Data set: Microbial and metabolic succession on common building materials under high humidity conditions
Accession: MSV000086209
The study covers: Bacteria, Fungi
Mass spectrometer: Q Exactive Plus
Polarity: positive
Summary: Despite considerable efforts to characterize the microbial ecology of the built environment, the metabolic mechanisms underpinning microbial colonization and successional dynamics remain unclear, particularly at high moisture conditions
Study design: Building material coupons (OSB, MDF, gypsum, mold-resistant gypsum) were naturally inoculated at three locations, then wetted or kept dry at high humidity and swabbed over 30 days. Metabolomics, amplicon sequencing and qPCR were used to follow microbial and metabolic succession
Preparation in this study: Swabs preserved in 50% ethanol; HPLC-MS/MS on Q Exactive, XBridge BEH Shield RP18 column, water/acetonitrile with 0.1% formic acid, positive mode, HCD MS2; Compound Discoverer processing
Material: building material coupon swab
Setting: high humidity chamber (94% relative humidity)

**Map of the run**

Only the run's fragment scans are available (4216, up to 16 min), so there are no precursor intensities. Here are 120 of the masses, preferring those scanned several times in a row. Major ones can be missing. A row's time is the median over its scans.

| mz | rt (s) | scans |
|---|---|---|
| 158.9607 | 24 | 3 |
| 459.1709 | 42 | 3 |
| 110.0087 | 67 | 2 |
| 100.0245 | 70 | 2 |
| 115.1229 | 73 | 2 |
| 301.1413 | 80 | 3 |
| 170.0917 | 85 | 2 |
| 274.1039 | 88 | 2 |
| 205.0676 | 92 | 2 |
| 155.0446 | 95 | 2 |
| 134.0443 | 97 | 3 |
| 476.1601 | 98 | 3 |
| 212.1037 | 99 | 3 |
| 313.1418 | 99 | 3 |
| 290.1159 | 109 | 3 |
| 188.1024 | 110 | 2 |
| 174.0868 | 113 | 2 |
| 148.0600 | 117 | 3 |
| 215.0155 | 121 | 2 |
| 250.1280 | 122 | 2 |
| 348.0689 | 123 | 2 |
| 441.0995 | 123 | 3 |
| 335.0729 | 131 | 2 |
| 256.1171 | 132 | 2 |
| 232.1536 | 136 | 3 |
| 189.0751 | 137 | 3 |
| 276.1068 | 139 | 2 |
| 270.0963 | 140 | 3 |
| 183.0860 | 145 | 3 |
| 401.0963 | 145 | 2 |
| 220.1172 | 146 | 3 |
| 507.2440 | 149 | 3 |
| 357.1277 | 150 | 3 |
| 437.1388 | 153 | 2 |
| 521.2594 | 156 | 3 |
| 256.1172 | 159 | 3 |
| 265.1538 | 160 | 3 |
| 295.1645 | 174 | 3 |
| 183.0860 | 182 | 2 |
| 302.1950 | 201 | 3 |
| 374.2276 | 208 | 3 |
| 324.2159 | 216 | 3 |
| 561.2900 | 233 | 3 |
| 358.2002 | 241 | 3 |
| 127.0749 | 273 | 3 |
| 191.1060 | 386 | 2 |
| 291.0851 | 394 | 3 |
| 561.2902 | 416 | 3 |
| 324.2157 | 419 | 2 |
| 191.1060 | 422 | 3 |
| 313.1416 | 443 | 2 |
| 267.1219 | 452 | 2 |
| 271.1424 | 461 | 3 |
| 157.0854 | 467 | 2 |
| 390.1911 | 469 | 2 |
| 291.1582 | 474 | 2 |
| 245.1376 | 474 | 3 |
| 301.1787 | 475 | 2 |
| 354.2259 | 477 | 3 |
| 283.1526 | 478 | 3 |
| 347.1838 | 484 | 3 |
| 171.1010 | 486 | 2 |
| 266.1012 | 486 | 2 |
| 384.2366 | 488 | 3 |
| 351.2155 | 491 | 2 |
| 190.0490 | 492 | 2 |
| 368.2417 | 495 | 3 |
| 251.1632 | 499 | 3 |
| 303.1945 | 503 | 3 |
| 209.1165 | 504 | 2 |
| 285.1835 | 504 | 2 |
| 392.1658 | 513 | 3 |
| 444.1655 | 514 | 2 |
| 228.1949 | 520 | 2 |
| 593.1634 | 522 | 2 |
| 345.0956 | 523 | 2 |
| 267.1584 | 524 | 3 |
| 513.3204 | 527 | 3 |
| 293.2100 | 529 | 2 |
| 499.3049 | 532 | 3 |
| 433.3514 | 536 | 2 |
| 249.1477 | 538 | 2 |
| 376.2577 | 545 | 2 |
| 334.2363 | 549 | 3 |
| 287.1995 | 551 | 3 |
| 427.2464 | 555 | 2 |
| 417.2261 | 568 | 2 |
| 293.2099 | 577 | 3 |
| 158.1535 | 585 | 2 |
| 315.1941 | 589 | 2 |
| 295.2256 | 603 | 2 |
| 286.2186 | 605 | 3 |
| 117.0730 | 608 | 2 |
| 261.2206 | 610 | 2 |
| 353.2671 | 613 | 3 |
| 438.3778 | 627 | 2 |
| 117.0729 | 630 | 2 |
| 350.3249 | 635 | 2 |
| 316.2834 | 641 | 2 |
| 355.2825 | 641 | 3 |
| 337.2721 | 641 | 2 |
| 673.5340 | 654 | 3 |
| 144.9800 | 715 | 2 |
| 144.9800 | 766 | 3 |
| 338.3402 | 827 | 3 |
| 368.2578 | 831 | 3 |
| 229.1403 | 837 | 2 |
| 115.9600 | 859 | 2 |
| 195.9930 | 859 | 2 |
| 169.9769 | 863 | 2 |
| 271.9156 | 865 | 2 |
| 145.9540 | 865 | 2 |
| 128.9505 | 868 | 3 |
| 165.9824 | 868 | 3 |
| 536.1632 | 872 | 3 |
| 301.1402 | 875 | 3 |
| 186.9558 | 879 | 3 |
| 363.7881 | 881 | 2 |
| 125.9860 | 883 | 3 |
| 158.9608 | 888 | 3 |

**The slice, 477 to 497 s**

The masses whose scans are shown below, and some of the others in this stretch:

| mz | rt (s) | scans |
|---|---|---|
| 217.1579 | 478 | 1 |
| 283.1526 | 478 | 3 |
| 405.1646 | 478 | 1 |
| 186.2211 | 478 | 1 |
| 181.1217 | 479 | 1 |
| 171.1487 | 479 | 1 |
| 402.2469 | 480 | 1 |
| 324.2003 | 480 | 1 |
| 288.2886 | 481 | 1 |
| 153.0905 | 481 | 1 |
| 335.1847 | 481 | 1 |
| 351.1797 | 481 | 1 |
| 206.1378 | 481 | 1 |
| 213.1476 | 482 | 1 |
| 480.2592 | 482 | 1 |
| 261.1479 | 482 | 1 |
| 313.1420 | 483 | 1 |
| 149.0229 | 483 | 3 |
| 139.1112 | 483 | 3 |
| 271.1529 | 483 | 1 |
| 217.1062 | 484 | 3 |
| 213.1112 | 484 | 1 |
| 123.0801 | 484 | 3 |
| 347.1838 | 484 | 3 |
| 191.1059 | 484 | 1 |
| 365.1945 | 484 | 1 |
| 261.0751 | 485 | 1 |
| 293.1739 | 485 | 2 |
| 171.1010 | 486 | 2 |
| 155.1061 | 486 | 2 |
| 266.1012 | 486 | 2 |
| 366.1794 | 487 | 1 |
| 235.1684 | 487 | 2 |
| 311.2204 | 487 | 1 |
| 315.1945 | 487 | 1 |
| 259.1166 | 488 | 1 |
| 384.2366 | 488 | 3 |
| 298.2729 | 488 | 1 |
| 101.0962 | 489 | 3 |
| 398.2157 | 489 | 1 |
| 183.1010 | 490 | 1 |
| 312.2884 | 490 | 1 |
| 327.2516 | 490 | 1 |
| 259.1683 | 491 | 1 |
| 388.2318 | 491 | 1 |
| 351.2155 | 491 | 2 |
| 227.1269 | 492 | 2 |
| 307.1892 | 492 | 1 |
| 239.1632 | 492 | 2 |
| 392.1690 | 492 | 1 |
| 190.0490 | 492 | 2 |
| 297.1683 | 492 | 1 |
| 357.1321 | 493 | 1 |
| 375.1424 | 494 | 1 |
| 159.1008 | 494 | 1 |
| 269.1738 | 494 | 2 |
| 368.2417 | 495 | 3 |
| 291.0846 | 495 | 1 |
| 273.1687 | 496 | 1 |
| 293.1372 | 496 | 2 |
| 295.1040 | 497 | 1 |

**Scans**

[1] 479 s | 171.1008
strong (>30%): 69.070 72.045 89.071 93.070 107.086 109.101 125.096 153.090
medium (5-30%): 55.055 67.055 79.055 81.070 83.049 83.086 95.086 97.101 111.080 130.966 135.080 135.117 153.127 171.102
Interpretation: Mass differences fit H2O to 153.090, CH2O2 to 125.096, C2H4O2 to 111.080, CH2O2 + H2O to 107.086. Ion C9H15O3+, likely [M+H]+ of C9H14O3; structure open. A better scan would help confirm this.
Candidates for C9H14O3 [M+H]+, with the chance of each: 18% 4-hydroxybut-2-enyl 2-methylbut-2-enoate, CC=C(C)C(=O)OCC=CCO; 4% Myrotheciumone A, CC1C2CC(=O)OC2CC1(C)O; 78% other

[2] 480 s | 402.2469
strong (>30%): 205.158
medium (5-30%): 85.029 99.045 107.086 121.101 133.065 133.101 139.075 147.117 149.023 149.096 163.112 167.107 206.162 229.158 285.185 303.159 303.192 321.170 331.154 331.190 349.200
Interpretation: Ion C20H36NO7+, likely [M+NH4]+ of C20H32O7; structure open.

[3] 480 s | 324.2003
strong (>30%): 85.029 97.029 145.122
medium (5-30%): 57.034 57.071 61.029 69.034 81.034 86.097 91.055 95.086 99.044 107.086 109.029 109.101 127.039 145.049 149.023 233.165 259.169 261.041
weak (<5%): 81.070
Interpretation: Composition C14H30NO7+; not identified further.

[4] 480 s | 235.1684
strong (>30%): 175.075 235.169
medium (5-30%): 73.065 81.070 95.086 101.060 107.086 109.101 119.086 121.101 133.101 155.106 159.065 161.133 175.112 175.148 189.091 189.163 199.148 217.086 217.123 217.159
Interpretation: Mass differences fit H2O to 217.159, 2 H2O to 199.148, CH2O2 to 189.163, C2H4O2 to 175.148. Ion C15H23O2+, likely [M+H]+ of C15H22O2; structure open.

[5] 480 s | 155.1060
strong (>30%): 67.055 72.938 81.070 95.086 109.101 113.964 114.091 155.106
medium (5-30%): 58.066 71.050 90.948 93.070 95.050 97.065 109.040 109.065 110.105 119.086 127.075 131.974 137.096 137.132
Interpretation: Mass differences fit H2O to 137.096, C2H4 to 127.075, CH2O2 to 109.101, C2H4O2 to 95.086. Ion C9H15O2+, likely [M+H]+ of C9H14O2; structure open.
Candidates for C9H14O2 [M+H]+, with the chance of each: 14% 5-pent-1-enyloxolan-2-one, CCCC=CC1CCC(=O)O1; 86% other

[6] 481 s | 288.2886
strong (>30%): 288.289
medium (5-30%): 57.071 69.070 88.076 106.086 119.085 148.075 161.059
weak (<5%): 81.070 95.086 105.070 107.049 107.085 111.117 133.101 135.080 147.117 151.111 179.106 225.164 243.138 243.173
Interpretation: Best ion formula, uncertain: C17H38NO2+.

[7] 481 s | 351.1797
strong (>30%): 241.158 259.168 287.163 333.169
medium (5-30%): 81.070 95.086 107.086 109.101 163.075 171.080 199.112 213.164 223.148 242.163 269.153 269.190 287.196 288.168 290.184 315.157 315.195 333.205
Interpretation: Ion C19H27O6+, likely [M+H]+ of C19H26O6; structure open.

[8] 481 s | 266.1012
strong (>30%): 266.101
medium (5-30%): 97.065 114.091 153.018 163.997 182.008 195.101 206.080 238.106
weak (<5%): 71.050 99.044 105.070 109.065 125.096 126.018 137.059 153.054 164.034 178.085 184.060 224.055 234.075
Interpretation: Composition C13H16NO5+; not identified further.

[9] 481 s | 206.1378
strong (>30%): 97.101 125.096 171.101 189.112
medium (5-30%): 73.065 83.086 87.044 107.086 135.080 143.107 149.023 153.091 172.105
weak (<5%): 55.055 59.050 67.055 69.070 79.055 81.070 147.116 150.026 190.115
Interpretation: Ion C9H20NO4+, likely [M+NH4]+ of C9H16O4; structure open. Likely class: Fatty Acyls.
Candidates for C9H16O4 [M+NH4]+, with the chance of each: 36% Azelaic acid, O=C(O)CCCCCCCC(=O)O; 64% other

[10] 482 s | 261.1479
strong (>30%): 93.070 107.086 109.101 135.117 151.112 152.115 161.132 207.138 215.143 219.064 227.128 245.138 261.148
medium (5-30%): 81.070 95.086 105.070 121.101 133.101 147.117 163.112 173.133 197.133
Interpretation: Composition C16H21O3+; not identified further.

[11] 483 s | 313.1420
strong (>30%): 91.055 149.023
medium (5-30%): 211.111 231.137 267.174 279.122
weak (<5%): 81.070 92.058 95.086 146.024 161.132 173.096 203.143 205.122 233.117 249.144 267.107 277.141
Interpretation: [M+H]+ of C19H20O4; probably Benzyl butyl phthalate, CCCCOC(=O)c1ccccc1C(=O)OCc1ccccc1 or a near isomer. Likely class: Benzene and substituted derivatives.
Candidates for C19H20O4 [M+H]+, with the chance of each: 49% Benzyl butyl phthalate, CCCCOC(=O)c1ccccc1C(=O)OCc1ccccc1; 51% other

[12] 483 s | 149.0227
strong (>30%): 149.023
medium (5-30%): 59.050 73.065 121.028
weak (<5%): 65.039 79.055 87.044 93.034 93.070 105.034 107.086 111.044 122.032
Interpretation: Mass differences fit CO to 121.028, CO2 to 105.034. Composition C8H5O3+; not identified further.

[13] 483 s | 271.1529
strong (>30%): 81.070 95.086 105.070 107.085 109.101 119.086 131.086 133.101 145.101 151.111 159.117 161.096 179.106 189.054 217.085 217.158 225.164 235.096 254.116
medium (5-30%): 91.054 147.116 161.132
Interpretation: Mass differences fit C6H10O5 to 109.101. Best ion formula, uncertain: C14H23O5+. A better scan would help confirm this.

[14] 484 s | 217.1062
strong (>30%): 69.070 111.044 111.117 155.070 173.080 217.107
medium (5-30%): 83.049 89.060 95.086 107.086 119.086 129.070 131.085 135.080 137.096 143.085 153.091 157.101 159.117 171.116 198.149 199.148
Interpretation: Mass differences fit CH2O2 + H2O to 153.091. Best ion formula, uncertain: C10H17O5+.

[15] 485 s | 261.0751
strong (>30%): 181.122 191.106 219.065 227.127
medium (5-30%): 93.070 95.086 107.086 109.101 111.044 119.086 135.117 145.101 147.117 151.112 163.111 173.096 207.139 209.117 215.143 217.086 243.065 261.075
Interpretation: Mass differences fit H2O to 243.065, C2H2O to 219.065, CO2 to 217.086. Ion C14H13O5+, likely [M+H]+ of C14H12O5; structure open.

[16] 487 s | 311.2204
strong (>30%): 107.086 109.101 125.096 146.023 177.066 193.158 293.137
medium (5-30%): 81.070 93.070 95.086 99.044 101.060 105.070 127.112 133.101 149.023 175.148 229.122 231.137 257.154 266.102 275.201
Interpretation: Mass differences fit 2 H2O to 275.201. Best ion formula, uncertain: C18H31O4+.

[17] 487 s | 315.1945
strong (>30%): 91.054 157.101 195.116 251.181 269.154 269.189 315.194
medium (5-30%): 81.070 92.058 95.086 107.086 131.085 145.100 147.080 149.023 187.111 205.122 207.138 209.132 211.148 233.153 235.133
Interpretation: Mass differences fit CH2O2 to 269.189, C2H6O to 269.154, CH2O2 + H2O to 251.181. Composition C20H27O3+; not identified further.

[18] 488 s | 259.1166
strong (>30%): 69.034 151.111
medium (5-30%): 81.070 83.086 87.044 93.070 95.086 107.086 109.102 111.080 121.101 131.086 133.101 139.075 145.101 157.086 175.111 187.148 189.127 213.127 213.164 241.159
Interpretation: Mass differences fit C6H8O6 to 83.086. Best ion formula, uncertain: C12H19O6+.

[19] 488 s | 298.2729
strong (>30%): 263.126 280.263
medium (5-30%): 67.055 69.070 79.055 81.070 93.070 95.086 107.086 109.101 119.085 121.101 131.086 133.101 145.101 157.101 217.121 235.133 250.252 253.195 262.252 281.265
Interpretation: Mass differences fit H2O to 280.263. Ion C18H36NO2+, likely [M+H]+ of C18H35NO2; structure open.

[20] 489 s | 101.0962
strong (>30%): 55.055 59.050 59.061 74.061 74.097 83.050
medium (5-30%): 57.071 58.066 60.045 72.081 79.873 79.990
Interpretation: Mass differences fit C3H6 to 59.050, C2H6O to 55.055. Ion C6H13O+, likely [M+H]+ of C6H12O; structure open.

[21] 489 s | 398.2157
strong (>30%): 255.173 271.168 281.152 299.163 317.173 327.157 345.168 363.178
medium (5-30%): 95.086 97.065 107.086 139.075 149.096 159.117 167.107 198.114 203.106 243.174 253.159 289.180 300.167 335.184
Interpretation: Ion C20H32NO7+, likely [M+NH4]+ of C20H28O7; structure open.

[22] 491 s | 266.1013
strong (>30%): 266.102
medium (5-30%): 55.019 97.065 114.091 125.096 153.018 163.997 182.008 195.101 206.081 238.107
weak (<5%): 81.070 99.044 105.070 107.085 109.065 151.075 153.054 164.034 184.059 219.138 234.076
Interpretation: Composition C13H16NO5+; not identified further.

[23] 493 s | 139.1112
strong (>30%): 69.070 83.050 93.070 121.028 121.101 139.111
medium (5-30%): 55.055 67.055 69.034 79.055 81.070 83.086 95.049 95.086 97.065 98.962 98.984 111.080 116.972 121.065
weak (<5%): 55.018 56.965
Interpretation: Ion C9H15O+, likely [M+H]+ of C9H14O; structure open.

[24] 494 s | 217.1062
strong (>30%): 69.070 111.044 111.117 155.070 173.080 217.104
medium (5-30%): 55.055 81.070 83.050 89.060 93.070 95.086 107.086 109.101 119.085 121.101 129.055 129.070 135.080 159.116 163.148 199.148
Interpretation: Composition C10H17O5+; not identified further.

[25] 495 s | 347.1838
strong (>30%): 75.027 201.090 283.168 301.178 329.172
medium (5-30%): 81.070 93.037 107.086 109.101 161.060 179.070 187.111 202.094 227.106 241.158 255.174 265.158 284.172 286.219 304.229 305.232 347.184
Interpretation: Ion C20H27O5+, likely [M+H]+ of C20H26O5; structure open. Likely class: Prenol lipids.
Candidates for C20H26O5 [M+H]+, with the chance of each: 10% CC(O)(CO)c1ccc2c(c1)C(=O)CC1C(C)(C(=O)O)CCCC21C; 90% other

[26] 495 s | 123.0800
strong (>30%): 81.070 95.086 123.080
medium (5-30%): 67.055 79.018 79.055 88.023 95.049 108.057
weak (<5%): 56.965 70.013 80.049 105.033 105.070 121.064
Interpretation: Composition C8H11O+; not identified further.

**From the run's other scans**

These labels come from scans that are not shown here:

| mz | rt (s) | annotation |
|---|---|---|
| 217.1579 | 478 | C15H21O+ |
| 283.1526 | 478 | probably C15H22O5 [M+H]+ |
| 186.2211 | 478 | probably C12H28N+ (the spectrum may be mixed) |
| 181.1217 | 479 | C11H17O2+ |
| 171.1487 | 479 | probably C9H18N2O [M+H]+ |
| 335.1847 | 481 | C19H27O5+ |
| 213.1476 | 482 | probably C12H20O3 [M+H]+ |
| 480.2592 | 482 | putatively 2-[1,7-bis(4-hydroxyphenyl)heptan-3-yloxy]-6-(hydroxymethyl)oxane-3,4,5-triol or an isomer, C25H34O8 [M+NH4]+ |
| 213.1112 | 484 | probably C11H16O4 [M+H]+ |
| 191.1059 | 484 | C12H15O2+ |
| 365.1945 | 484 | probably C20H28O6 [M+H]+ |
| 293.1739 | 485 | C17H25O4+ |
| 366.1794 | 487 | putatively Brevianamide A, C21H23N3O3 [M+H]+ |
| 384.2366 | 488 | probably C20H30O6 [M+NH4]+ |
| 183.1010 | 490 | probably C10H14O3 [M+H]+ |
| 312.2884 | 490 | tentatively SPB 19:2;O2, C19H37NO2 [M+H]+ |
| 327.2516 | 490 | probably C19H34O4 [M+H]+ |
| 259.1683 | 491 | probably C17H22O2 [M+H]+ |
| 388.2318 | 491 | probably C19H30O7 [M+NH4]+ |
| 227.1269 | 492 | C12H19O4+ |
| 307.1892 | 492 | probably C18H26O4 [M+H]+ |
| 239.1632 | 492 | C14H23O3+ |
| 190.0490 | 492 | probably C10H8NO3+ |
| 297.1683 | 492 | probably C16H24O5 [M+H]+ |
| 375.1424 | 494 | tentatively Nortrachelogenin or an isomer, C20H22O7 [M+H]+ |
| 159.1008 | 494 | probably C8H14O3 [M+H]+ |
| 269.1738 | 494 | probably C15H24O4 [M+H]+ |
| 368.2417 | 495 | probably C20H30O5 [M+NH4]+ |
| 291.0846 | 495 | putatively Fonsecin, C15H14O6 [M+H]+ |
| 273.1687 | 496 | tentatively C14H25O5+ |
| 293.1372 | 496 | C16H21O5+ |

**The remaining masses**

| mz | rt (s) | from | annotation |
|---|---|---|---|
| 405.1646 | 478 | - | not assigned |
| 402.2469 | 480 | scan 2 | probably C20H32O7 [M+NH4]+ |
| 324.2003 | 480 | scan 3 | C14H30NO7+ |
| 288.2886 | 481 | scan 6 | tentatively C17H38NO2+ |
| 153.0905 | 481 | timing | probably [M+H-H2O]+ of the molecule that gives 171.1010 (C9H14O3) |
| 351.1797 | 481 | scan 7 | probably C19H26O6 [M+H]+ |
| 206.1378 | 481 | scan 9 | probably C9H16O4 [M+NH4]+ |
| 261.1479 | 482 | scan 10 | C16H21O3+ |
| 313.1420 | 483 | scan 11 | likely Benzyl butyl phthalate or an isomer, C19H20O4 [M+H]+, usually a lab contaminant |
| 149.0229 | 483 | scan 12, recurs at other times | probably C8H5O3+ (perhaps background, or a peak's tail) |
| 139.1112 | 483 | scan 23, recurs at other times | probably C9H14O [M+H]+ (perhaps background, or a peak's tail) |
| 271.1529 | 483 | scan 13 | tentatively C14H23O5+ |
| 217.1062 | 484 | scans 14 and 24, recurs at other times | tentatively C10H17O5+ (perhaps background, or a peak's tail) |
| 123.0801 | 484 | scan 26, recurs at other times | C8H11O+ (perhaps background, or a peak's tail) |
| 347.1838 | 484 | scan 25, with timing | probably [M+H-H2O]+ of the molecule that gives 365.1945 (C20H28O6) |
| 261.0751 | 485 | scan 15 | probably C14H12O5 [M+H]+ |
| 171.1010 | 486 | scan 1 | probably C9H14O3 [M+H]+ |
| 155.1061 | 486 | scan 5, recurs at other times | probably C9H14O2 [M+H]+ (perhaps background, or a peak's tail) |
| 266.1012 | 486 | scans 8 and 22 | C13H16NO5+ |
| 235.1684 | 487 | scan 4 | probably C15H22O2 [M+H]+ |
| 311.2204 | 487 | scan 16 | tentatively C18H31O4+ |
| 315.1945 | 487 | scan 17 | C20H27O3+ |
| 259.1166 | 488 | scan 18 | tentatively C12H19O6+ |
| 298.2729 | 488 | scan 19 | probably C18H35NO2 [M+H]+ |
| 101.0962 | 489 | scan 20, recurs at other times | probably C6H12O [M+H]+ (perhaps background, or a peak's tail) |
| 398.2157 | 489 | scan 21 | probably C20H28O7 [M+NH4]+ |
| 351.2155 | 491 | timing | probably [M+H]+ of the molecule that gives 368.2417 (C20H30O5) |
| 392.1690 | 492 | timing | probably [M+NH4]+ of the molecule that gives 375.1424 (tentatively Nortrachelogenin or an isomer) |
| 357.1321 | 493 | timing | probably [M+H-H2O]+ of the molecule that gives 375.1424 (tentatively Nortrachelogenin or an isomer) |
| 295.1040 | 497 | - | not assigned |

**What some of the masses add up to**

- At 484 s, 2 masses probably come from one molecule, C20H28O6: 365.1945 [M+H]+ and 347.1838 [M+H-H2O]+.
- At 486 s, 2 masses probably come from one molecule, C9H14O3: 171.1010 [M+H]+ and 153.0905 [M+H-H2O]+.
- At 494 s, 3 masses probably come from one molecule, tentatively Nortrachelogenin or an isomer (C20H22O7): 375.1424 [M+H]+, 392.1690 [M+NH4]+ and 357.1321 [M+H-H2O]+.
- At 495 s, 2 masses probably come from one molecule, C20H30O5: 368.2417 [M+NH4]+ and 351.2155 [M+H]+.